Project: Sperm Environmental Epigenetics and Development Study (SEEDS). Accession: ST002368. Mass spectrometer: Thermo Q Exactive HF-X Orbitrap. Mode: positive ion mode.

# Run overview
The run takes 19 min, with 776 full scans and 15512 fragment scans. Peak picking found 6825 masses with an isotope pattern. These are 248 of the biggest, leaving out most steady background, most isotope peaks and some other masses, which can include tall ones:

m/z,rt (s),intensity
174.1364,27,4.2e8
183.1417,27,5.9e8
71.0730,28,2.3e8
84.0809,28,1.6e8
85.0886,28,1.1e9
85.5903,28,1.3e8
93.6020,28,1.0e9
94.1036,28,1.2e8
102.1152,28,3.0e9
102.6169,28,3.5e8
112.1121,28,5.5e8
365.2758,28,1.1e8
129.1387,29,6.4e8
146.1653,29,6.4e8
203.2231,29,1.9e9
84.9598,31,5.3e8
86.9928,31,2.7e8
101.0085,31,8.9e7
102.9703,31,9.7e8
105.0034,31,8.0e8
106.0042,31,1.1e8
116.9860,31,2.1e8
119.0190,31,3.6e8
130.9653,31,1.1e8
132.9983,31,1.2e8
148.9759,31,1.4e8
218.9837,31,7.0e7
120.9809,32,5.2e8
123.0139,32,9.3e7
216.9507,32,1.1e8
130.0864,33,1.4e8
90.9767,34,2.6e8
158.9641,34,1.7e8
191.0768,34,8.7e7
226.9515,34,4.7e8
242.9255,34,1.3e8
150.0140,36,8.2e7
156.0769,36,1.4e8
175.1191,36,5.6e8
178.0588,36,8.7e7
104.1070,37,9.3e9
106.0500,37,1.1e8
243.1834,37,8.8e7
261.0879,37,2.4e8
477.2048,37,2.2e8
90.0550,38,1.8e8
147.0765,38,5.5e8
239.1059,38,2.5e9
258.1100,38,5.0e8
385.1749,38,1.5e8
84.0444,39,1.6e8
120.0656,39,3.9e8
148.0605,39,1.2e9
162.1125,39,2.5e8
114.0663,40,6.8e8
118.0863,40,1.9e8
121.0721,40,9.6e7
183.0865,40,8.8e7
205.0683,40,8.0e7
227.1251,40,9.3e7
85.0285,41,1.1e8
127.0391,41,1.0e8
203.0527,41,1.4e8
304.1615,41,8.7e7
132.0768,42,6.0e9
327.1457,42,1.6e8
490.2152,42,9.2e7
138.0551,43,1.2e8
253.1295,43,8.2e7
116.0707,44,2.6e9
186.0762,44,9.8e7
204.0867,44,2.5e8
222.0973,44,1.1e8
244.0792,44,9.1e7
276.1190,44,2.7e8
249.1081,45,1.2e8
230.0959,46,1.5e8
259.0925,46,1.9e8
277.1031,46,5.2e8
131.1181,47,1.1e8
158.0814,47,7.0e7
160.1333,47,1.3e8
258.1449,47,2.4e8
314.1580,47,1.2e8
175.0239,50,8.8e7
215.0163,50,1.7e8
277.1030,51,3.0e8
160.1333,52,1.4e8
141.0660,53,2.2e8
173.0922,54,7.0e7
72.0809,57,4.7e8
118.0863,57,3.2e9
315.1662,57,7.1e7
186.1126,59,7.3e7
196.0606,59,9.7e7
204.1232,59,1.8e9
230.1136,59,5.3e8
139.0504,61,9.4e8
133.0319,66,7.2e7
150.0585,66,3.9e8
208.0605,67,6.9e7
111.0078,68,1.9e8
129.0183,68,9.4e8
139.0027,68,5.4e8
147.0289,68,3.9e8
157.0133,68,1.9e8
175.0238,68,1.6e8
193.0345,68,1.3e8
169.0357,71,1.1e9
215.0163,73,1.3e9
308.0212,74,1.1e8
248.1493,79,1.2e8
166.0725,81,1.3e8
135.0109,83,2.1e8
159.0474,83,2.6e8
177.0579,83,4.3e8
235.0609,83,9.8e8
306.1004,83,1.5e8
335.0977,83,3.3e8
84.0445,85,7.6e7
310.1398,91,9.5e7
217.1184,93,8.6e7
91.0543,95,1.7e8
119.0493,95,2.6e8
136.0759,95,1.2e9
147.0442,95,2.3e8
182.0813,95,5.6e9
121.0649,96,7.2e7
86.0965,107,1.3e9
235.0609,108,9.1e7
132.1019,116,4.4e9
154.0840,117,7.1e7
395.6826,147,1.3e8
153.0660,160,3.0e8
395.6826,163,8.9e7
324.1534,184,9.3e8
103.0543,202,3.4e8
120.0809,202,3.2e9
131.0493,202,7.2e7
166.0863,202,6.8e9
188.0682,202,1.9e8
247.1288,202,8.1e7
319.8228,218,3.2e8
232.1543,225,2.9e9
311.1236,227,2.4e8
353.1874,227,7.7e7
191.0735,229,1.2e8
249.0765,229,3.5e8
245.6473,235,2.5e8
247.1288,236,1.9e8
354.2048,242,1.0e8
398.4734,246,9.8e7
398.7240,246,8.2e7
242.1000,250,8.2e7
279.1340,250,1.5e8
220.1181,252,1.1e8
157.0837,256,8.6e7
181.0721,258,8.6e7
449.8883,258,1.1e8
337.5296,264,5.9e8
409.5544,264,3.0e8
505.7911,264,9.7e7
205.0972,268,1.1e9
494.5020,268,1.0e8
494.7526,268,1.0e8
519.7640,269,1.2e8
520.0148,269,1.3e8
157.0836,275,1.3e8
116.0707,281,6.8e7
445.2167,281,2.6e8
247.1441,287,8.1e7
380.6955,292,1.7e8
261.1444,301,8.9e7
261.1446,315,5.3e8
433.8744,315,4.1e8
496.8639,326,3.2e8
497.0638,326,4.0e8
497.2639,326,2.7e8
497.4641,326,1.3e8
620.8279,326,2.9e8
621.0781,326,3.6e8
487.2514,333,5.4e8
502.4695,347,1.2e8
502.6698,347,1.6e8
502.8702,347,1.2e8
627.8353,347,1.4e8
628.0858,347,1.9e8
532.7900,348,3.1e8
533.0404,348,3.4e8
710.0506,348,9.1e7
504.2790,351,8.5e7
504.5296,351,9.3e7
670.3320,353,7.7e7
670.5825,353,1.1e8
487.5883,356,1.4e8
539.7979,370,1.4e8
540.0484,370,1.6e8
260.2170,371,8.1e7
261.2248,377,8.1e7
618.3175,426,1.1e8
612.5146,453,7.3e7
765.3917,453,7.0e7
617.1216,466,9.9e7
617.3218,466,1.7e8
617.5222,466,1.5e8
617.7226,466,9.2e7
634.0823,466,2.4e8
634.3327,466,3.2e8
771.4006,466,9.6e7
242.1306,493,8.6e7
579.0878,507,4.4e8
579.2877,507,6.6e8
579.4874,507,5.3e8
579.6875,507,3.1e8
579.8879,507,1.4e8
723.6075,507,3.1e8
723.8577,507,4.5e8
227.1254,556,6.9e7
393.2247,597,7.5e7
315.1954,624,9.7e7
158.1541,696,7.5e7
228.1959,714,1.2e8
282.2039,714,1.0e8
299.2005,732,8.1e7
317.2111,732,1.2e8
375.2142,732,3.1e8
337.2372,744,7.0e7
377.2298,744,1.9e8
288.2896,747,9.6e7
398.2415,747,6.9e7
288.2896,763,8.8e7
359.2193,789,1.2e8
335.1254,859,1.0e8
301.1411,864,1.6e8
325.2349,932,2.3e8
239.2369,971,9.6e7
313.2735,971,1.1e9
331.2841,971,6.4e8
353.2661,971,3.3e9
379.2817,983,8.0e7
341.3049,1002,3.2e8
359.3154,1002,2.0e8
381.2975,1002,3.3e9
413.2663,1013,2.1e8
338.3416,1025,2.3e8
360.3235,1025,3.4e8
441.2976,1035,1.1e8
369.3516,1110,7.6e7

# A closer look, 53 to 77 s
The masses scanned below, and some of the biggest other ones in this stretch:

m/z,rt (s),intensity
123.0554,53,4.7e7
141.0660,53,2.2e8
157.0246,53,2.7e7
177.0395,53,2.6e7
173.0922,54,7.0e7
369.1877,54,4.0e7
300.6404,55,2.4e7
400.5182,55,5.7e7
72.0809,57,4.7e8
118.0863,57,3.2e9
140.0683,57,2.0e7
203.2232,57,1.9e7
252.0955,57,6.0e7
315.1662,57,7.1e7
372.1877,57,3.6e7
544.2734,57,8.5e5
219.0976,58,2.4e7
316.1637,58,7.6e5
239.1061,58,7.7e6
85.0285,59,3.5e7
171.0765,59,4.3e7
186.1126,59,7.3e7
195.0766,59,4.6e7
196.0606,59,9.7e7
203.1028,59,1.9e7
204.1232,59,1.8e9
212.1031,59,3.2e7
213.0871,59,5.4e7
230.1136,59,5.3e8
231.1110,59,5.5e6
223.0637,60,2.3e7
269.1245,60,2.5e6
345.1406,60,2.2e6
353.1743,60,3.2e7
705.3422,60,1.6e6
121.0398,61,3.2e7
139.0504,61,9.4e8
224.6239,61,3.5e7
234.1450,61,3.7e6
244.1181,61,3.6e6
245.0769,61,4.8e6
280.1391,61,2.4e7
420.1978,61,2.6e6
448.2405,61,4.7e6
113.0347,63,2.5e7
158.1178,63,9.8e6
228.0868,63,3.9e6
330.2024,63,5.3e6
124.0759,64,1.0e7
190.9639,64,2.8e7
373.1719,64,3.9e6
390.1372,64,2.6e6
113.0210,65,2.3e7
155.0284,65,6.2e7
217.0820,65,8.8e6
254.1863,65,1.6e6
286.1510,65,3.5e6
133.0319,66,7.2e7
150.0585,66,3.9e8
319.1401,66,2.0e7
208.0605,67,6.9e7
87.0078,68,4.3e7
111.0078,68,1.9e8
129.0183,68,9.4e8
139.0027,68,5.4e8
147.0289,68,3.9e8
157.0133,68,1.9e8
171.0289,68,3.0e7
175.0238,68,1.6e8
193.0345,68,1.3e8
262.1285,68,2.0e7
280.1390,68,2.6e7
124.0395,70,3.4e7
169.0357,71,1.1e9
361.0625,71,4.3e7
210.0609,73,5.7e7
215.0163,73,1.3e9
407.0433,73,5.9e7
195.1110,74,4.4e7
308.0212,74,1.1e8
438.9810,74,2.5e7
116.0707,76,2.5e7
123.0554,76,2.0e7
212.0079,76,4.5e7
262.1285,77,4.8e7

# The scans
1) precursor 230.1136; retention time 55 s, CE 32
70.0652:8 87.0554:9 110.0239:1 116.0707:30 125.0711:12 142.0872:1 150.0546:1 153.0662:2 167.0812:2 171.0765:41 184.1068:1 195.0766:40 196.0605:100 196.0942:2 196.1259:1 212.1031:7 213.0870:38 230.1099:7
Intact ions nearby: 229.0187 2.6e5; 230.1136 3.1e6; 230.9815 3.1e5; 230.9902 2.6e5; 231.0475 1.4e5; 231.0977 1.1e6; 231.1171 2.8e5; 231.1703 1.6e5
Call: The ion is C9H16N3O4+. (p = 1.00).
Peak formulas, by exact mass: 70.0652 = C4H8N+ (loss of C5H8N2O4) | 87.0554 = C3H7N2O+ (loss of C6H9NO3) | 116.0707 = C5H10NO2+ (loss of C4H6N2O2) | 125.0711 = C6H9N2O+ (loss of C3H7NO3) | 171.0765 = C7H11N2O3+ (loss of C2H5NO) | 195.0766 = C9H11N2O3+ (loss of H2O + NH3) | 212.1031 = C9H14N3O3+ (loss of H2O) | 213.0870 = C9H13N2O4+ (loss of NH3)

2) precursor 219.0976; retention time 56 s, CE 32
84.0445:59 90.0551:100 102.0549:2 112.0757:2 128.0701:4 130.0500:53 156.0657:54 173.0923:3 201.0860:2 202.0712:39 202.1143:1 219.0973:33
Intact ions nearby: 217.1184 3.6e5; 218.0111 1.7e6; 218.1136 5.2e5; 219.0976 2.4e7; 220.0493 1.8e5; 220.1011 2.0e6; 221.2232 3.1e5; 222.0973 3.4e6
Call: Likely gamma-glutamyl-beta-alanine, NC(CCC(=O)NCCC(=O)O)C(=O)O (C8H14N2O5, [M+H]+). (p = 0.78). Likely class: Carboxylic acids and derivatives.
Candidates for C8H14N2O5 [M+H]+, with the chance of each: gamma-glutamyl-beta-alanine, NC(CCC(=O)NCCC(=O)O)C(=O)O: 78% | CC(NC(=O)CCC(N)C(=O)O)C(=O)O: 4% | none of these: 18%
Peak formulas, by exact mass: 84.0445 = C4H6NO+ (loss of C4H9NO4) | 90.0551 = C3H8NO2+ (loss of C5H7NO3) | 130.0500 = C5H8NO3+ (loss of C3H7NO2) | 156.0657 = C7H10NO3+ (loss of CH5NO2) | 202.0712 = C8H12NO5+ (loss of NH3) | 219.0973 = C8H15N2O5+ precursor

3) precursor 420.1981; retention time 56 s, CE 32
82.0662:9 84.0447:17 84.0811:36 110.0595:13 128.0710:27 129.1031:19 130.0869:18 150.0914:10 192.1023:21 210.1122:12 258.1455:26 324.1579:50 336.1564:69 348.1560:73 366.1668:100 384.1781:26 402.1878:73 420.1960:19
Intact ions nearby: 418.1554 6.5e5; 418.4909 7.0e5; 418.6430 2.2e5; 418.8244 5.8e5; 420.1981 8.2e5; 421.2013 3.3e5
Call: Ion formula probably C17H30N3O9+. (p = 0.68).
Candidates for C17H29N3O9 [M+H]+, with the chance of each: O=C1CCC(C(=O)NC(CCCCNCC(=O)C(O)C(O)C(O)CO)C(=O)O)N1 (in silico): 15% | none of these: 85%
Peak formulas, by exact mass: 82.0662 = C5H8N+ | 84.0447 = C4H6NO+ | 84.0811 = C5H10N+ | 110.0595 = C6H8NO+ | 128.0710 = C6H10NO2+ | 129.1031 = C6H13N2O+ | 130.0869 = C6H12NO2+ | 150.0914 = C9H12NO+ | 192.1023 = C11H14NO2+ | 210.1122 = C11H16NO3+ | 258.1455 = C11H20N3O4+ (loss of C6H10O5) | 336.1564 = C16H22N3O5+ | 348.1560 = C17H22N3O5+ | 366.1668 = C17H24N3O6+ (loss of 3 H2O) | 384.1781 = C17H26N3O7+ (loss of 2 H2O) | 402.1878 = C17H28N3O8+ (loss of H2O) | 420.1960 = C17H30N3O9+ precursor

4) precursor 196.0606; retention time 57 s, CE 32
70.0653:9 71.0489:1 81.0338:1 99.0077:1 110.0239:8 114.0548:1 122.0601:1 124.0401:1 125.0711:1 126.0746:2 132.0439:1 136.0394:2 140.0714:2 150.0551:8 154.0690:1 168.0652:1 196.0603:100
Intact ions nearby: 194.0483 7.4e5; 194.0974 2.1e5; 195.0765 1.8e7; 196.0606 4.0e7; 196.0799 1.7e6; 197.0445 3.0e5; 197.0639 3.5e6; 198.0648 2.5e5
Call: Appears at about the same time as scan 1, and together they fit one molecule, C9H12N2O4, as [M+NH4]+ there and [M+H-NH3]+ here. That would make the ion C9H10NO4+.
Peak formulas, by exact mass: 71.0489 = C4H7O+ (loss of C5H3NO3) | 81.0338 = C5H5O+ (loss of C4H5NO3) | 99.0077 = C4H3O3+ (loss of C5H7NO) | 110.0239 = C5H4NO2+ (loss of C4H6O2) | 114.0548 = C5H8NO2+ (loss of C4H2O2) | 122.0601 = C7H8NO+ (loss of C2H2O3) | 124.0401 = C6H6NO2+ (loss of C3H4O2) | 132.0439 = C8H6NO+ (loss of CH2O2 + H2O) | 136.0394 = C7H6NO2+ (loss of C2H4O2) | 140.0714 = C7H10NO2+ (loss of C2O2) | 150.0551 = C8H8NO2+ (loss of CH2O2) | 168.0652 = C8H10NO3+ (loss of CO) | 196.0603 = C9H10NO4+ precursor

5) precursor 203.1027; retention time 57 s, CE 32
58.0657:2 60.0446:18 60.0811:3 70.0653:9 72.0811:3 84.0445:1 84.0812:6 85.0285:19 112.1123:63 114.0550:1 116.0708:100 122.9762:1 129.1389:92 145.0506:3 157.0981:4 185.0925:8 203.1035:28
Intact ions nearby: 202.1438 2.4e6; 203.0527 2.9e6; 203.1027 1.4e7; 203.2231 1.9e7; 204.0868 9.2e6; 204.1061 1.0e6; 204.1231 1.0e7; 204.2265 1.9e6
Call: Tentatively Ser-Pro, NC(CO)C(=O)N1CCCC1C(=O)O or a related isomer (C8H14N2O4, [M+H]+). (p = 0.52) Likely class: Carboxylic acids and derivatives. The spectrum may be mixed.
Peak formulas, by exact mass: 60.0446 = C2H6NO+ (loss of C6H9NO3) | 70.0653 = C4H8N+ (loss of C4H7NO4) | 84.0812 = C5H10N+ (loss of C3H5NO4) | 85.0285 = C4H5O2+ (loss of C4H10N2O2) | 112.1123 = C7H14N+ (loss of CHNO4) | 116.0708 = C5H10NO2+ (loss of C3H5NO2) | 185.0925 = C8H13N2O3+ (loss of H2O) | 203.1035 = C8H15N2O4+ precursor

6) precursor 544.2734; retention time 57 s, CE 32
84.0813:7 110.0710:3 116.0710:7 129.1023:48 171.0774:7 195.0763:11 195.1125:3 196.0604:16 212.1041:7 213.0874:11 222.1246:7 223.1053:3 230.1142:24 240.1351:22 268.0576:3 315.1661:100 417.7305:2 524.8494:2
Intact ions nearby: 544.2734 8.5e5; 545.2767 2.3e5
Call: Ion formula probably C22H38N7O9+. (p = 0.51).
Peak formulas, by exact mass: 84.0813 = C5H10N+ | 116.0710 = C5H10NO2+ | 129.1023 = C6H13N2O+ | 171.0774 = C7H11N2O3+ | 195.0763 = C9H11N2O3+ | 196.0604 = C9H10NO4+ | 212.1041 = C9H14N3O3+ | 213.0874 = C9H13N2O4+ | 222.1246 = C11H16N3O2+ | 240.1351 = C11H18N3O3+

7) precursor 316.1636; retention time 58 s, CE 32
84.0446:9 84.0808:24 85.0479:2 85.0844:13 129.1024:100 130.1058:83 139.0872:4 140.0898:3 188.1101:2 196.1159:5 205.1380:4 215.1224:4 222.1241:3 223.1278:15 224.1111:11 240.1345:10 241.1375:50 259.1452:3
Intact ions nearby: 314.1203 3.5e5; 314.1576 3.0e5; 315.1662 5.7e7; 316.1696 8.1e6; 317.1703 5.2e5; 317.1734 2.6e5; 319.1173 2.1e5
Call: Low-mass fragments fit 129.1024 C6H13N2O+, 84.0808 C5H10N+, 84.0446 C4H6NO+. Commonly read as 84.0808 (lysine or pipecolate immonium), though other structures fit. The spectrum may be mixed.

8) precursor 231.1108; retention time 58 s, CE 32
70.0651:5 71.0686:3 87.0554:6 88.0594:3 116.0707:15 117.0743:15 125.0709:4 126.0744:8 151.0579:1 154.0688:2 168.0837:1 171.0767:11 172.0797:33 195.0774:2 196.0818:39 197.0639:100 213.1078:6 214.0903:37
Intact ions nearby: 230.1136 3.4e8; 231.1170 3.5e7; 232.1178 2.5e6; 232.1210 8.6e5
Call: Low-mass fragments fit 171.0767 C7H11N2O3+, 116.0707 C5H10NO2+, 87.0554 C3H7N2O+. The spectrum may be mixed.

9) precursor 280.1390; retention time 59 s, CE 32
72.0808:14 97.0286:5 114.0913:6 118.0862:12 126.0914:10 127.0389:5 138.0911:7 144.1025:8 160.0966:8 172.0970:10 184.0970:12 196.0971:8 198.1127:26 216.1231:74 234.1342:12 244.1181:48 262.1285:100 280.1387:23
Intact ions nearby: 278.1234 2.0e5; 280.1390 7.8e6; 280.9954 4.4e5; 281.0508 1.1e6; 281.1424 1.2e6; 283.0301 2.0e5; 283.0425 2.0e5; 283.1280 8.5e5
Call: Tentatively CC(C)C(NC(C=O)C(O)C(O)C(O)CO)C(=O)O or a related isomer (C11H21NO7, [M+H]+). (p = 0.68).
Candidates for C11H21NO7 [M+H]+, with the chance of each: CC(C)C(NC(C=O)C(O)C(O)C(O)CO)C(=O)O: 43% | N-(1-deoxy-fructopyranos-1-yl)-valine betaine, CC(C)C(NCC1(O)OCC(O)C(O)C1O)C(=O)O: 7% | CC(C)C(N)C(=O)OCC1(O)OC(CO)C(O)C1O: 5% | none of these: 45%
Peak formulas, by exact mass: 72.0808 = C4H10N+ | 97.0286 = C5H5O2+ | 114.0913 = C6H12NO+ (loss of C5H10O6) | 118.0862 = C5H12NO2+ (loss of C6H10O5) | 126.0914 = C7H12NO+ (loss of C4H10O6) | 127.0389 = C6H7O3+ | 138.0911 = C8H12NO+ | 144.1025 = C7H14NO2+ (loss of C4H8O5) | 160.0966 = C7H14NO3+ (loss of C4H8O4) | 172.0970 = C8H14NO3+ (loss of C3H8O4) | 184.0970 = C9H14NO3+ | 196.0971 = C10H14NO3+ | 198.1127 = C10H16NO3+ | 216.1231 = C10H18NO4+ (loss of CH2O2 + H2O) | 234.1342 = C10H20NO5+ (loss of CH2O2) | 244.1181 = C11H18NO5+ (loss of 2 H2O) | 262.1285 = C11H20NO6+ (loss of H2O) | 280.1387 = C11H22NO7+ precursor

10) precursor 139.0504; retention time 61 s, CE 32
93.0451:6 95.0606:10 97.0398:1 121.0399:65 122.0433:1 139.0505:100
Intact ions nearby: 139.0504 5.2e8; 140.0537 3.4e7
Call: [M+H]+, C6H6N2O2, C(=O)(O)C=Cc1cnc[nH]1, Urocanic acid [level 2].
Peak formulas, by exact mass: 93.0451 = C5H5N2+ (loss of CH2O2) | 95.0606 = C5H7N2+ (loss of CO2) | 97.0398 = C4H5N2O+ (loss of C2H2O) | 121.0399 = C6H5N2O+ (loss of H2O) | 139.0505 = C6H7N2O2+ precursor

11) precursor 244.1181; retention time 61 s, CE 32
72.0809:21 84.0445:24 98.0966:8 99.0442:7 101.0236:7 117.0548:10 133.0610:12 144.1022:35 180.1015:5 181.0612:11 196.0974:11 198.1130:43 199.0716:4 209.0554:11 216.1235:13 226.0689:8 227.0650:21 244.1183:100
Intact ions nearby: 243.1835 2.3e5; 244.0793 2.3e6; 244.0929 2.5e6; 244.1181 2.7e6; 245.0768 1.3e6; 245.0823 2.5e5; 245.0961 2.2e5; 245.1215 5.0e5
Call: Appears at about the same time as scan 9, and together they fit one molecule, C11H21NO7, as [M+H]+ there and [M+H-2H2O]+ here. The ion is then C11H18NO5+.
Peak formulas, by exact mass: 72.0809 = C4H10N+ (loss of C7H8O5) | 84.0445 = C4H6NO+ (loss of C7H12O4) | 98.0966 = C6H12N+ (loss of C5H6O5) | 99.0442 = C5H7O2+ (loss of C6H11NO3) | 101.0236 = C4H5O3+ (loss of C7H13NO2) | 117.0548 = C5H9O3+ (loss of C6H9NO2) | 144.1022 = C7H14NO2+ (loss of C4H4O3) | 180.1015 = C10H14NO2+ (loss of CH2O2 + H2O) | 196.0974 = C10H14NO3+ (loss of CH4O2) | 198.1130 = C10H16NO3+ (loss of CH2O2) | 216.1235 = C10H18NO4+ (loss of CO) | 244.1183 = C11H18NO5+ precursor

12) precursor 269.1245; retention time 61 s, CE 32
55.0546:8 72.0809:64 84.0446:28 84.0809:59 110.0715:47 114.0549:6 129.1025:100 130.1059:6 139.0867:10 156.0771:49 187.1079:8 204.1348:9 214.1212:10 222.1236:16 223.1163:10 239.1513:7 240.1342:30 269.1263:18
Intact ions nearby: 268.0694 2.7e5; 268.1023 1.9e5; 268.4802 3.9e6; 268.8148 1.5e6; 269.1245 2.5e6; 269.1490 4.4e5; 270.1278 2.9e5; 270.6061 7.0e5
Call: [M+H]+ of C11H16N4O4; probably N-Acetyl-L-carnosine, CC(=O)NCCC(=O)NC(Cc1cnc[nH]1)C(=O)O or a near isomer. (p = 0.82) The spectrum may be mixed.
Candidates for C11H16N4O4 [M+H]+, with the chance of each: N-Acetyl-L-carnosine, CC(=O)NCCC(=O)NC(Cc1cnc[nH]1)C(=O)O: 27% | none of these: 73%
Peak formulas, by exact mass: 55.0546 = C4H7+ | 72.0809 = C4H10N+ (loss of C7H7N3O4) | 84.0446 = C4H6NO+ (loss of C7H11N3O3) | 84.0809 = C5H10N+ (loss of C6H7N3O4) | 110.0715 = C5H8N3+ (loss of C6H9NO4) | 114.0549 = C5H8NO2+ (loss of C6H9N3O2) | 129.1025 = C6H13N2O+ (loss of C5H4N2O3) | 139.0867 = C7H11N2O+ (loss of C4H6N2O3) | 156.0771 = C6H10N3O2+ (loss of C5H7NO2) | 187.1079 = C8H15N2O3+ (loss of C3H2N2O) | 269.1263 = C11H17N4O4+ precursor

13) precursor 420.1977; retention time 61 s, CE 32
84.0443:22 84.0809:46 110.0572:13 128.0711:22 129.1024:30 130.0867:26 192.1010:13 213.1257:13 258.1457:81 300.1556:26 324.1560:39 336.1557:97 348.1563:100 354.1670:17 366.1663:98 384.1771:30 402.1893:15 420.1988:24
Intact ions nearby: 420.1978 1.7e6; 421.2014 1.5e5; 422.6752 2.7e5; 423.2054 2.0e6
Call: Ion formula probably C17H30N3O9+. (p = 0.68).
Candidates for C17H29N3O9 [M+H]+, with the chance of each: O=C1CCC(C(=O)NC(CCCCNCC(=O)C(O)C(O)C(O)CO)C(=O)O)N1 (in silico): 15% | none of these: 85%
Peak formulas, by exact mass: 84.0443 = C4H6NO+ | 84.0809 = C5H10N+ | 128.0711 = C6H10NO2+ | 129.1024 = C6H13N2O+ | 130.0867 = C6H12NO2+ | 213.1257 = C13H15N3+• | 258.1457 = C11H20N3O4+ (loss of C6H10O5) | 300.1556 = C13H22N3O5+ (loss of C4H8O4) | 324.1560 = C15H22N3O5+ | 336.1557 = C16H22N3O5+ | 348.1563 = C17H22N3O5+ | 354.1670 = C16H24N3O6+ | 366.1663 = C17H24N3O6+ (loss of 3 H2O) | 384.1771 = C17H26N3O7+ (loss of 2 H2O) | 420.1988 = C17H30N3O9+ precursor

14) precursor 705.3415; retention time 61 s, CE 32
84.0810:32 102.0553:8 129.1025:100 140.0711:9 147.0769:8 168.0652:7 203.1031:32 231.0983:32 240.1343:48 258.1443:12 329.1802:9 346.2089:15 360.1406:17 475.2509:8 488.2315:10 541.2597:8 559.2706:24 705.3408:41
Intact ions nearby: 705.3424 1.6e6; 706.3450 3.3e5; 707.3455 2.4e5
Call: C28H49N8O13+; most likely C28H48N8O13 as [M+H]+. No structure assigned. (p = 0.99).
Peak formulas, by exact mass: 84.0810 = C5H10N+ | 102.0553 = C4H8NO2+ | 129.1025 = C6H13N2O+ | 140.0711 = C7H10NO2+ | 147.0769 = C5H11N2O3+ | 168.0652 = C8H10NO3+ | 203.1031 = C8H15N2O4+ | 240.1343 = C11H18N3O3+ | 258.1443 = C11H20N3O4+ | 329.1802 = C13H29O9+ | 346.2089 = C14H28N5O5+ | 360.1406 = C14H22N3O8+ | 488.2315 = C15H34N7O11+ | 705.3408 = C28H49N8O13+ precursor

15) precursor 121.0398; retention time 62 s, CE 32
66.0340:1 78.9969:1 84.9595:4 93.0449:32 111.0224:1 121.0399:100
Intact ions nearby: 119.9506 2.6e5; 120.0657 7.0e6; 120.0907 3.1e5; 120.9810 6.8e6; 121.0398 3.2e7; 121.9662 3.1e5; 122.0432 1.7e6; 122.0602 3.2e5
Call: Appears at about the same time as scan 10, and together they fit one molecule, C6H6N2O2, as [M+H]+ there and [M+H-H2O]+ here. So this ion is probably C6H5N2O+.
Peak formulas, by exact mass: 93.0449 = C5H5N2+ (loss of CO) | 121.0399 = C6H5N2O+ precursor

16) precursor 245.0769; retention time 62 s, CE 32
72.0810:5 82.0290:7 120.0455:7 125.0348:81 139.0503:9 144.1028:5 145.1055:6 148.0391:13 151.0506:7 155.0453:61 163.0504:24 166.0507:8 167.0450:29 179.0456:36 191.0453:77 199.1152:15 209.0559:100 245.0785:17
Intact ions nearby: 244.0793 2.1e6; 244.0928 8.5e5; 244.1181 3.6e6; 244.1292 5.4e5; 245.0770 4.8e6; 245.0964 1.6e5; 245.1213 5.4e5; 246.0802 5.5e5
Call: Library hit: Pseudouridine; C9H12N2O6; [M+H]+; O=c1[nH]cc(C2OC(CO)C(O)C2O)c(=O)[nH]1.
Peak formulas, by exact mass: 82.0290 = C4H4NO+ (loss of C5H9NO5) | 120.0455 = C7H6NO+ (loss of C2H7NO5) | 125.0348 = C5H5N2O2+ (loss of C4H8O4) | 139.0503 = C6H7N2O2+ (loss of C3H6O4) | 148.0391 = C8H6NO2+ | 151.0506 = C7H7N2O2+ (loss of C2H6O4) | 155.0453 = C6H7N2O3+ (loss of C3H6O3) | 163.0504 = C8H7N2O2+ | 166.0507 = C8H8NO3+ (loss of CH5NO3) | 167.0450 = C7H7N2O3+ (loss of C2H6O3) | 179.0456 = C8H7N2O3+ | 191.0453 = C9H7N2O3+ (loss of 3 H2O) | 209.0559 = C9H9N2O4+ (loss of 2 H2O) | 245.0785 = C9H13N2O6+ precursor

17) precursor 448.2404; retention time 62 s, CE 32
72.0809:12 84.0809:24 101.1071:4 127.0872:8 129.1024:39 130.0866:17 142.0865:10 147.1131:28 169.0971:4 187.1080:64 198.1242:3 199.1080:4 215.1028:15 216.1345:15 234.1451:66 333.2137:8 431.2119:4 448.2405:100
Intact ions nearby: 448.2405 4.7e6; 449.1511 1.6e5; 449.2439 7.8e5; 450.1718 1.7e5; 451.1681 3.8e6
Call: C18H34N5O8+; most likely C18H33N5O8 as [M+H]+. No structure assigned. (p = 1.00).
Candidates for C18H33N5O8 [M+H]+, with the chance of each: CC(C)C(NC(=O)C(N)CC(=O)O)C(=O)NC(CO)C(=O)NC(CCCCN)C(=O)O (in silico): 15% | none of these: 85%
Peak formulas, by exact mass: 72.0809 = C4H10N+ | 84.0809 = C5H10N+ | 101.1071 = C5H13N2+ | 127.0872 = C6H11N2O+ | 129.1024 = C6H13N2O+ | 130.0866 = C6H12NO2+ | 142.0865 = C7H12NO2+ | 147.1131 = C6H15N2O2+ | 169.0971 = C8H13N2O2+ | 187.1080 = C8H15N2O3+ | 198.1242 = C9H16N3O2+ | 199.1080 = C9H15N2O3+ | 215.1028 = C9H15N2O4+ | 216.1345 = C9H18N3O3+ | 234.1451 = C9H20N3O4+ | 333.2137 = C14H29N4O5+ (loss of C4H5NO3) | 448.2405 = C18H34N5O8+ precursor

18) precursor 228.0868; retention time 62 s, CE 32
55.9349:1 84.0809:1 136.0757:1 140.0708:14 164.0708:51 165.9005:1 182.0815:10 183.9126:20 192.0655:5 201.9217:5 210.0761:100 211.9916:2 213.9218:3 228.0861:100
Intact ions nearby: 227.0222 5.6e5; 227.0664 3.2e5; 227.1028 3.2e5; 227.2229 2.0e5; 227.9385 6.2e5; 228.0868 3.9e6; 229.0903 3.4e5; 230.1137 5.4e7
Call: C10H14NO5+; most likely C10H13NO5 as [M+H]+. No structure assigned. (p = 0.96).
Peak formulas, by exact mass: 140.0708 = C7H10NO2+ (loss of C3H4O3) | 164.0708 = C9H10NO2+ (loss of CH2O2 + H2O) | 182.0815 = C9H12NO3+ (loss of CH2O2) | 192.0655 = C10H10NO3+ (loss of 2 H2O) | 210.0761 = C10H12NO4+ (loss of H2O) | 228.0861 = C10H14NO5+ precursor

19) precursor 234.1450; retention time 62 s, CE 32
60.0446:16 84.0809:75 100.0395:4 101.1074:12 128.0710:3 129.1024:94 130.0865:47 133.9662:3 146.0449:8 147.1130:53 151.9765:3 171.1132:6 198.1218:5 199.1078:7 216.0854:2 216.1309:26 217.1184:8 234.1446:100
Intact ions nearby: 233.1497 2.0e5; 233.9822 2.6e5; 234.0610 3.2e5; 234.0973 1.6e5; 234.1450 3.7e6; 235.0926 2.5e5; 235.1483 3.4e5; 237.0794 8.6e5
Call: Elutes with scan 17, which has this ion among its fragments, so it may be a piece broken off in the ion source. From this scan alone: The ion is C9H20N3O4+. (p = 1.00).
Peak formulas, by exact mass: 60.0446 = C2H6NO+ (loss of C7H14N2O3) | 84.0809 = C5H10N+ (loss of C4H10N2O4) | 100.0395 = C4H6NO2+ (loss of C5H14N2O2) | 101.1074 = C5H13N2+ (loss of C4H7NO4) | 129.1024 = C6H13N2O+ (loss of C3H7NO3) | 130.0865 = C6H12NO2+ (loss of C3H8N2O2) | 146.0449 = C5H8NO4+ (loss of C4H12N2) | 147.1130 = C6H15N2O2+ (loss of C3H5NO2) | 171.1132 = C8H15N2O2+ (loss of CH5NO2) | 199.1078 = C9H15N2O3+ (loss of H2O + NH3) | 217.1184 = C9H17N2O4+ (loss of NH3) | 234.1446 = C9H20N3O4+ precursor

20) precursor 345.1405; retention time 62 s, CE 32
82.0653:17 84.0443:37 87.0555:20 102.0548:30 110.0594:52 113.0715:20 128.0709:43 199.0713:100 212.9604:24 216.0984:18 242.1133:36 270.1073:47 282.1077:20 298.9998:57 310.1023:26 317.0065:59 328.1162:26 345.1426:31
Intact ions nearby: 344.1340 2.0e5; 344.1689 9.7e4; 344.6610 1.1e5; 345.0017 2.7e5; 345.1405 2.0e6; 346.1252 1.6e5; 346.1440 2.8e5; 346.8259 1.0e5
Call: The ion is C13H21N4O7+. (p = 0.93).
Peak formulas, by exact mass: 82.0653 = C5H8N+ | 84.0443 = C4H6NO+ | 87.0555 = C3H7N2O+ | 102.0548 = C4H8NO2+ | 110.0594 = C6H8NO+ | 113.0715 = C5H9N2O+ | 128.0709 = C6H10NO2+ | 199.0713 = C8H11N2O4+ (loss of C5H10N2O3) | 216.0984 = C8H14N3O4+ (loss of C5H7NO3) | 242.1133 = C10H16N3O4+ (loss of C3H5NO3) | 345.1426 = C13H21N4O7+ precursor

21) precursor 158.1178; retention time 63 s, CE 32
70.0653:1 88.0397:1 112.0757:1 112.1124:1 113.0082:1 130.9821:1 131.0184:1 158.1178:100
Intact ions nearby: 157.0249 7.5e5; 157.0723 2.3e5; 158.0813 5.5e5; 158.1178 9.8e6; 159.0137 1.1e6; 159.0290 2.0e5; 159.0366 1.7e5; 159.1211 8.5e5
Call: The ion is C8H16NO2+. (p = 0.98).
Peak formulas, by exact mass: 70.0653 = C4H8N+ (loss of C4H8O2) | 88.0397 = C3H6NO2+ (loss of C5H10) | 112.0757 = C6H10NO+ (loss of C2H6O) | 112.1124 = C7H14N+ (loss of CH2O2) | 158.1178 = C8H16NO2+ precursor

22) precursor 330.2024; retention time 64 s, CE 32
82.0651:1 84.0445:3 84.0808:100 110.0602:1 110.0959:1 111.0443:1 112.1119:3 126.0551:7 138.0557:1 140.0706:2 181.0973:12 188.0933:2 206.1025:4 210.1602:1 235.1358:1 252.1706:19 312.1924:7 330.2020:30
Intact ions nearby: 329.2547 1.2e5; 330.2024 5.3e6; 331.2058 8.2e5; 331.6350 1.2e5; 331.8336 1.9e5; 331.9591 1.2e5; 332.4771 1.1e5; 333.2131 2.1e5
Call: Ion formula probably C15H28N3O5+. This ion alone may not settle the call. (p = 0.85).
Peak formulas, by exact mass: 84.0808 = C5H10N+ | 126.0551 = C6H8NO2+ | 181.0973 = C9H13N2O2+ (loss of C6H15NO3) | 252.1706 = C13H22N3O2+ (loss of C2H6O3) | 312.1924 = C15H26N3O4+ (loss of H2O) | 330.2020 = C15H28N3O5+ precursor

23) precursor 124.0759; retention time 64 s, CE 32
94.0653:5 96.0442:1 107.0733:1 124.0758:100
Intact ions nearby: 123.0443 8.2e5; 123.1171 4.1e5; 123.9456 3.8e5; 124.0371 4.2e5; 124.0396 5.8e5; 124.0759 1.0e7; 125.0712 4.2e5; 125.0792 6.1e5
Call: The ion is C7H10NO+. Possibly formed in the source. (p = 0.95).
Peak formulas, by exact mass: 94.0653 = C6H8N+ (loss of CH2O) | 96.0442 = C5H6NO+ (loss of C2H4) | 107.0733 = C7H9N+• | 124.0758 = C7H10NO+ precursor

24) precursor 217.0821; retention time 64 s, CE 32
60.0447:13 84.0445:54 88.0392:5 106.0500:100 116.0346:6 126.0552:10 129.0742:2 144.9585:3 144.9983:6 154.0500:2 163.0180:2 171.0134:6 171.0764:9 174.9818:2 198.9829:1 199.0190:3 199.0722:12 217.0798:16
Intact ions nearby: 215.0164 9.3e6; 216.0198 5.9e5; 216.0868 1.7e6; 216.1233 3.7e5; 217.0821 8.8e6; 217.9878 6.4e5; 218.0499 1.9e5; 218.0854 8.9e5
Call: C8H13N2O5+; most likely C8H12N2O5 as [M+H]+. No structure assigned. (p = 0.85).
Candidates, with the chance of each: O=C1CCC(C(=O)NC(CO)C(=O)O)N1 as [M+H]+: 50% | H-glu-ser-oh, NC(CCC(=O)O)C(=O)NC(CO)C(=O)O as [M+H-H2O]+: 9% | none of these: 41%
Peak formulas, by exact mass: 60.0447 = C2H6NO+ (loss of C6H7NO4) | 84.0445 = C4H6NO+ (loss of C4H7NO4) | 88.0392 = C3H6NO2+ (loss of C5H7NO3) | 106.0500 = C3H8NO3+ (loss of C5H5NO2) | 116.0346 = C4H6NO3+ (loss of C4H7NO2) | 126.0552 = C6H8NO2+ (loss of C2H5NO3) | 171.0764 = C7H11N2O3+ (loss of CH2O2) | 199.0722 = C8H11N2O4+ (loss of H2O) | 217.0798 = C8H13N2O5+ precursor

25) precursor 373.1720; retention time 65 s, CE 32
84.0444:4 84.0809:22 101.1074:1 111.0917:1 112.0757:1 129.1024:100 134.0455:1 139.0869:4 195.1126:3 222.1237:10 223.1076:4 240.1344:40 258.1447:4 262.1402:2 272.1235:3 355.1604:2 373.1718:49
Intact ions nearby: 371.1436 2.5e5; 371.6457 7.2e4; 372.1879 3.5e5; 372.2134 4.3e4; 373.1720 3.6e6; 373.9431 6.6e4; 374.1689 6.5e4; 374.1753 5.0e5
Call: The ion is C15H25N4O7+. (p = 1.00).
Candidates, with the chance of each: Glu-Lys-Asp, NCCCCC(NC(=O)C(N)CCC(=O)O)C(=O)NC(CC(=O)O)C(=O)O as [M+H-H2O]+: 18% | NCCCCC(NC(=O)C1CCC(=O)N1)C(=O)NC(CC(=O)O)C(=O)O as [M+H]+ (in silico): 5% | none of these: 77%
Peak formulas, by exact mass: 84.0444 = C4H6NO+ | 84.0809 = C5H10N+ | 129.1024 = C6H13N2O+ | 139.0869 = C7H11N2O+ | 222.1237 = C11H16N3O2+ (loss of C4H9NO5) | 223.1076 = C11H15N2O3+ (loss of C4H10N2O4) | 240.1344 = C11H18N3O3+ (loss of C4H7NO4) | 258.1447 = C11H20N3O4+ (loss of C4H5NO3) | 373.1718 = C15H25N4O7+ precursor

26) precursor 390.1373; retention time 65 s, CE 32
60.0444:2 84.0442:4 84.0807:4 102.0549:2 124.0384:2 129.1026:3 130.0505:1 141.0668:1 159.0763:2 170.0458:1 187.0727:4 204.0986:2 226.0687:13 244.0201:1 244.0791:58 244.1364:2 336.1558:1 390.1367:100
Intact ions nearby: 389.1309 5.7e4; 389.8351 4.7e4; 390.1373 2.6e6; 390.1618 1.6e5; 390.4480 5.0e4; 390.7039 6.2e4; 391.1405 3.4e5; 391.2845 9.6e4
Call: C14H25NNaO10+; most likely C14H25NO10 as [M+Na]+. No structure assigned. (p = 0.97).
Candidates for C14H25NO10 [M+Na]+, with the chance of each: CC(=O)NC1C(O)OC(CO)C(O)C1OC1OC(C)C(O)C(O)C1O: 24% | CC(=O)NC1C(OC2OC(C)C(O)C(O)C2O)OC(CO)C(O)C1O: 11% | alpha-Fucp-(1->4)-GlcpNAc, CC(=O)NC1C(O)OC(CO)C(OC2OC(C)C(O)C(O)C2O)C1O: 3% | none of these: 62%
Peak formulas, by exact mass: 84.0442 = C4H6NO+ | 84.0807 = C5H10N+ | 226.0687 = C8H13NNaO5+ (loss of C6H12O5) | 244.0791 = C8H15NNaO6+ (loss of C6H10O4) | 390.1367 = C14H25NNaO10+ precursor

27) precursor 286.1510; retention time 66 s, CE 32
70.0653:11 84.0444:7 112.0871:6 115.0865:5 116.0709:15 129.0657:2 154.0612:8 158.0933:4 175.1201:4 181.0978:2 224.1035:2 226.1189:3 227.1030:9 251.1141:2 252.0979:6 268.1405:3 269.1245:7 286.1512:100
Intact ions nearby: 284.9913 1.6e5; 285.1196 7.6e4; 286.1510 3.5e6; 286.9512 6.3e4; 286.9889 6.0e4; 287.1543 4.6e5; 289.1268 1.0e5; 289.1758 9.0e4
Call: C11H20N5O4+; most likely C11H19N5O4 as [M+H]+. No structure assigned. (p = 0.85). Likely class: Carboxylic acids and derivatives.
Candidates for C11H19N5O4 [M+H]+, with the chance of each: NC(N)=NCCCC(NC(=O)C1CCC(=O)N1)C(=O)O: 18% | none of these: 82%
Peak formulas, by exact mass: 70.0653 = C4H8N+ | 84.0444 = C4H6NO+ | 112.0871 = C5H10N3+ (loss of C6H10N2O4) | 115.0865 = C5H11N2O+ (loss of C6H9N3O3) | 116.0709 = C5H10NO2+ (loss of C6H10N4O2) | 129.0657 = C5H9N2O2+ (loss of C6H11N3O2) | 154.0612 = C6H8N3O2+ (loss of C5H12N2O2) | 158.0933 = C6H12N3O2+ (loss of C5H8N2O2) | 181.0978 = C9H13N2O2+ (loss of C2H7N3O2) | 224.1035 = C10H14N3O3+ (loss of CH6N2O) | 226.1189 = C10H16N3O3+ (loss of CH4N2O) | 227.1030 = C10H15N2O4+ (loss of CH5N3) | 251.1141 = C11H15N4O3+ (loss of H2O + NH3) | 268.1405 = C11H18N5O3+ (loss of H2O) | 269.1245 = C11H17N4O4+ (loss of NH3) | 286.1512 = C11H20N5O4+ precursor

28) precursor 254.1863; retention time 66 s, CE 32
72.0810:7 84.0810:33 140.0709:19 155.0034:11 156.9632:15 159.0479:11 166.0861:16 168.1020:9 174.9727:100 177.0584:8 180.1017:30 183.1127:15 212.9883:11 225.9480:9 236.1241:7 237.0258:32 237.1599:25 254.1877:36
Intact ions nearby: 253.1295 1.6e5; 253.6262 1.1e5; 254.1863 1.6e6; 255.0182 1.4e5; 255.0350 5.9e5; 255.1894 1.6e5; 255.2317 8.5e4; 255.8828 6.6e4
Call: Mass differences fit NH3 to 237.1599. Low-mass fragments fit 140.0709 C7H10NO2+, 84.0810 C5H10N+, 72.0810 C4H10N+. Commonly read as 84.0810 (lysine or pipecolate immonium), though other structures fit.

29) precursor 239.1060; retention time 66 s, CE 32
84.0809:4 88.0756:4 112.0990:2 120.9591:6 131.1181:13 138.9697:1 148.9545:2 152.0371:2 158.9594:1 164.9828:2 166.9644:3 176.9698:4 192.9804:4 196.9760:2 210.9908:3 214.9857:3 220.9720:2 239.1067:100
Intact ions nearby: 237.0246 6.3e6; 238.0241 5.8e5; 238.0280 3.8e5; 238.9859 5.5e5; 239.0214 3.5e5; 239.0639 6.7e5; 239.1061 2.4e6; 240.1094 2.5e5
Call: [M+H]+ of C8H18N2O4S; probably 4-(2-Hydroxyethyl)-1-piperazineethanesulfonic acid, O=S(=O)(O)CCN1CCN(CCO)CC1 or a near isomer. (p = 0.72).
Candidates for C8H18N2O4S [M+H]+, with the chance of each: 4-(2-Hydroxyethyl)-1-piperazineethanesulfonic acid, O=S(=O)(O)CCN1CCN(CCO)CC1: 33% | none of these: 67%
Peak formulas, by exact mass: 84.0809 = C5H10N+ (loss of C3H9NO4S) | 88.0756 = C4H10NO+ (loss of C4H9NO3S) | 120.9591 = C2HO4S+ | 131.1181 = C6H15N2O+ (loss of C2H4O3S) | 152.0371 = C4H10NO3S+ (loss of C4H9NO) | 239.1067 = C8H19N2O4S+ precursor

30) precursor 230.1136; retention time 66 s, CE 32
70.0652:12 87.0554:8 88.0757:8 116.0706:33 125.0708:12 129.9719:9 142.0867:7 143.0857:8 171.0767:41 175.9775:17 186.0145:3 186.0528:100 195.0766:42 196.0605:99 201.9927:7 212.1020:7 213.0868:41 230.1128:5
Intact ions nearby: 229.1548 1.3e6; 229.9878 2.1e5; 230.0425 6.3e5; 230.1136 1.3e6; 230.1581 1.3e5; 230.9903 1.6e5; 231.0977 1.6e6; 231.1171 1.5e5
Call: Ion formula probably C9H16N3O4+. A better scan would help confirm this.

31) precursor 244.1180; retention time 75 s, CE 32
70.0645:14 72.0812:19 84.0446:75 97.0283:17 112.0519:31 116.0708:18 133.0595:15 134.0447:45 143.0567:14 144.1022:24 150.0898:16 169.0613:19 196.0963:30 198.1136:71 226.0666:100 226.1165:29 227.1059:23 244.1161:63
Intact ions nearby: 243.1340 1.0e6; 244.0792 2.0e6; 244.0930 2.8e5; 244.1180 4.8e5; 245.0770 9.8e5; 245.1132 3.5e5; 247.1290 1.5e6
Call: This mass peaks at the same time as that of scan 9, and together they fit one molecule, C11H21NO7, as [M+H]+ there and [M+H-2H2O]+ here. That would make the ion C11H18NO5+.
Peak formulas, by exact mass: 70.0645 = C4H8N+ (loss of C7H10O5) | 72.0812 = C4H10N+ (loss of C7H8O5) | 84.0446 = C4H6NO+ (loss of C7H12O4) | 97.0283 = C5H5O2+ (loss of C6H13NO3) | 116.0708 = C5H10NO2+ (loss of C6H8O3) | 134.0447 = C4H8NO4+ (loss of C7H10O) | 144.1022 = C7H14NO2+ (loss of C4H4O3) | 196.0963 = C10H14NO3+ (loss of CH4O2) | 198.1136 = C10H16NO3+ (loss of CH2O2) | 244.1161 = C11H18NO5+ precursor

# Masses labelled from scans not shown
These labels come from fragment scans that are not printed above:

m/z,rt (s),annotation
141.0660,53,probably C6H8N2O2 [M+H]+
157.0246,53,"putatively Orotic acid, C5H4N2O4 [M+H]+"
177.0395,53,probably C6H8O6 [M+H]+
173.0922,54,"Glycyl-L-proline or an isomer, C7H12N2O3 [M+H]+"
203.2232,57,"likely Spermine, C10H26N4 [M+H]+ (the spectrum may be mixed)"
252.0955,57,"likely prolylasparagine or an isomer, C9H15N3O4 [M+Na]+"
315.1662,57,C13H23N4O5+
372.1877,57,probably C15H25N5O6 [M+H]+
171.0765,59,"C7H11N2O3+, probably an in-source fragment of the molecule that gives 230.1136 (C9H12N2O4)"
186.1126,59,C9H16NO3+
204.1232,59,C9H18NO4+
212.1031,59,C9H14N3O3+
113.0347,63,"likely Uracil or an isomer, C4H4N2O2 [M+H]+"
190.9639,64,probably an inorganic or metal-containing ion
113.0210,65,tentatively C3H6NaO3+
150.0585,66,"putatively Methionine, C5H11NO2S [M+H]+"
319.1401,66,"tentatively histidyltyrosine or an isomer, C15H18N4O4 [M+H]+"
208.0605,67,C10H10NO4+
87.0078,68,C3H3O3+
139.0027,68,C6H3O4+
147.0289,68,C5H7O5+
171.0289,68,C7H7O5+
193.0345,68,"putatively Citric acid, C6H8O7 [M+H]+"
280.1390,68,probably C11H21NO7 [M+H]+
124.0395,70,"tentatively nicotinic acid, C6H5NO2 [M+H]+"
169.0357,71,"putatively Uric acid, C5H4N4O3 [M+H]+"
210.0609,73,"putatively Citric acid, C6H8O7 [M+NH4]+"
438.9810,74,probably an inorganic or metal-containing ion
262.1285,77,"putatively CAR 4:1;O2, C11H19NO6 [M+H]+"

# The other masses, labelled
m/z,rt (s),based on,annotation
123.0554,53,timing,probably [M+H-H2O]+ of the molecule that gives 141.0660 (C6H8N2O2)
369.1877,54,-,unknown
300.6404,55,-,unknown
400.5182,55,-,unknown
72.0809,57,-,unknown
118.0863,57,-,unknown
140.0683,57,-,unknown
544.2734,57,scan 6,tentatively C22H38N7O9+
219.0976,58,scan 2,"likely gamma-glutamyl-beta-alanine, C8H14N2O5 [M+H]+"
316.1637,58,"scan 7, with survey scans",probably an isotope peak of 315.1662
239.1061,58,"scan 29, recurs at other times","likely 4-(2-Hydroxyethyl)-1-piperazineethanesulfonic acid or an isomer, C8H18N2O4S [M+H]+, usually a lab contaminant (perhaps background, or a peak's tail)"
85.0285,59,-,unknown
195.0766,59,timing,probably [M+H-H2O]+ of the molecule that gives 230.1136 (C9H12N2O4)
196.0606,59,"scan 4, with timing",probably [M+H-NH3]+ of the molecule that gives 230.1136 (C9H12N2O4)
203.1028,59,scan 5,"tentatively Ser-Pro or an isomer, C8H14N2O4 [M+H]+ (the spectrum may be mixed)"
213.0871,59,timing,probably [M+H]+ of the molecule that gives 230.1136 (C9H12N2O4)
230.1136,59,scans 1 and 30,"C9H16N3O4+, which with 213.0871, 195.0766, 196.0606 and 171.0765 fits [M+NH4]+ of C9H12N2O4"
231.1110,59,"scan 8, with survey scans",probably an isotope peak of 230.1136
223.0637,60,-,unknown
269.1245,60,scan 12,"likely N-Acetyl-L-carnosine or an isomer, C11H16N4O4 [M+H]+ (the spectrum may be mixed)"
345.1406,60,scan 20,C13H21N4O7+
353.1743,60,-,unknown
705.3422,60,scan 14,probably C28H48N8O13 [M+H]+
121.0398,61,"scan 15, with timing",probably [M+H-H2O]+ of the molecule that gives 139.0504 (putatively Urocanic acid)
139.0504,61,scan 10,"putatively Urocanic acid, C6H6N2O2 [M+H]+"
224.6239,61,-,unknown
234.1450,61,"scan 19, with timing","C9H20N3O4+, probably an in-source fragment of the molecule that gives 448.2405 (C18H33N5O8)"
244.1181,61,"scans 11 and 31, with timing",probably [M+H-2H2O]+ of the molecule that gives 280.1391 (tentatively CC(C)C(NC(C=O)C(O)C(O)C(O)CO)C(=O)O or an isomer)
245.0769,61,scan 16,"putatively Pseudouridine, C9H12N2O6 [M+H]+"
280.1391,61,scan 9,"tentatively CC(C)C(NC(C=O)C(O)C(O)C(O)CO)C(=O)O or an isomer, C11H21NO7 [M+H]+"
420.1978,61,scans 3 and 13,tentatively C17H30N3O9+
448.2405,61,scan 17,probably C18H33N5O8 [M+H]+
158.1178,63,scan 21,C8H16NO2+
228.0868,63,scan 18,probably C10H13NO5 [M+H]+
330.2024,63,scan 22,tentatively C15H28N3O5+
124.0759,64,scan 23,C7H10NO+
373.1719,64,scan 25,C15H25N4O7+
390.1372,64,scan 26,probably C14H25NO10 [M+Na]+
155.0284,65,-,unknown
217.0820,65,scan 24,probably C8H12N2O5 [M+H]+
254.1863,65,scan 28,unknown
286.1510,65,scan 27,probably C11H19N5O4 [M+H]+
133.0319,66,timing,probably [M+H-NH3]+ of the molecule that gives 150.0585 (putatively Methionine)
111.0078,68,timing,probably [M+H-2H2O]+ of the molecule that gives 147.0289 (C5H6O5)
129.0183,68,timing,probably [M+H-H2O]+ of the molecule that gives 147.0289 (C5H6O5)
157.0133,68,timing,probably [M+H-2H2O]+ of the molecule that gives 193.0345 (putatively Citric acid)
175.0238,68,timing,probably [M+H-H2O]+ of the molecule that gives 193.0345 (putatively Citric acid)
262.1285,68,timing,probably [M+H-H2O]+ of the molecule that gives 280.1390 (C11H21NO7)
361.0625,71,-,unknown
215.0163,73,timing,probably [M+Na]+ of the molecule that gives 210.0609 (putatively Citric acid)
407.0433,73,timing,probably [2M+Na]+ of the molecule that gives 210.0609 (putatively Citric acid)
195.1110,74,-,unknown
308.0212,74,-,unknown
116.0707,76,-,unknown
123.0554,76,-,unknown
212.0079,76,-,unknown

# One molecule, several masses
- At 53 s, 2 masses probably come from one molecule, C6H8N2O2: 141.0660 [M+H]+ and 123.0554 [M+H-H2O]+.
- At 59 s, 5 masses probably come from one molecule, C9H12N2O4: 230.1136 [M+NH4]+, 213.0871 [M+H]+, 195.0766 [M+H-H2O]+, 196.0606 [M+H-NH3]+ and 171.0765 fragment.
- At 61 s, 2 masses probably come from one molecule, putatively Urocanic acid (C6H6N2O2): 139.0504 [M+H]+ and 121.0398 [M+H-H2O]+.
- At 61 s, 2 masses probably come from one molecule, tentatively CC(C)C(NC(C=O)C(O)C(O)C(O)CO)C(=O)O or an isomer (C11H21NO7): 280.1391 [M+H]+ and 244.1181 [M+H-2H2O]+.
- At 61 s, 2 masses probably come from one molecule, C18H33N5O8: 448.2405 [M+H]+ and 234.1450 fragment.
- At 66 s, 2 masses probably come from one molecule, putatively Methionine (C5H11NO2S): 150.0585 [M+H]+ and 133.0319 [M+H-NH3]+.
- At 68 s, 3 masses probably come from one molecule, putatively Citric acid (C6H8O7): 193.0345 [M+H]+, 175.0238 [M+H-H2O]+ and 157.0133 [M+H-2H2O]+.
- At 68 s, 2 masses probably come from one molecule, C11H21NO7: 280.1390 [M+H]+ and 262.1285 [M+H-H2O]+.
- At 68 s, 3 masses probably come from one molecule, C5H6O5: 147.0289 [M+H]+, 129.0183 [M+H-H2O]+ and 111.0078 [M+H-2H2O]+.
- At 73 s, 3 masses probably come from one molecule, putatively Citric acid (C6H8O7): 210.0609 [M+NH4]+, 215.0163 [M+Na]+ and 407.0433 [2M+Na]+.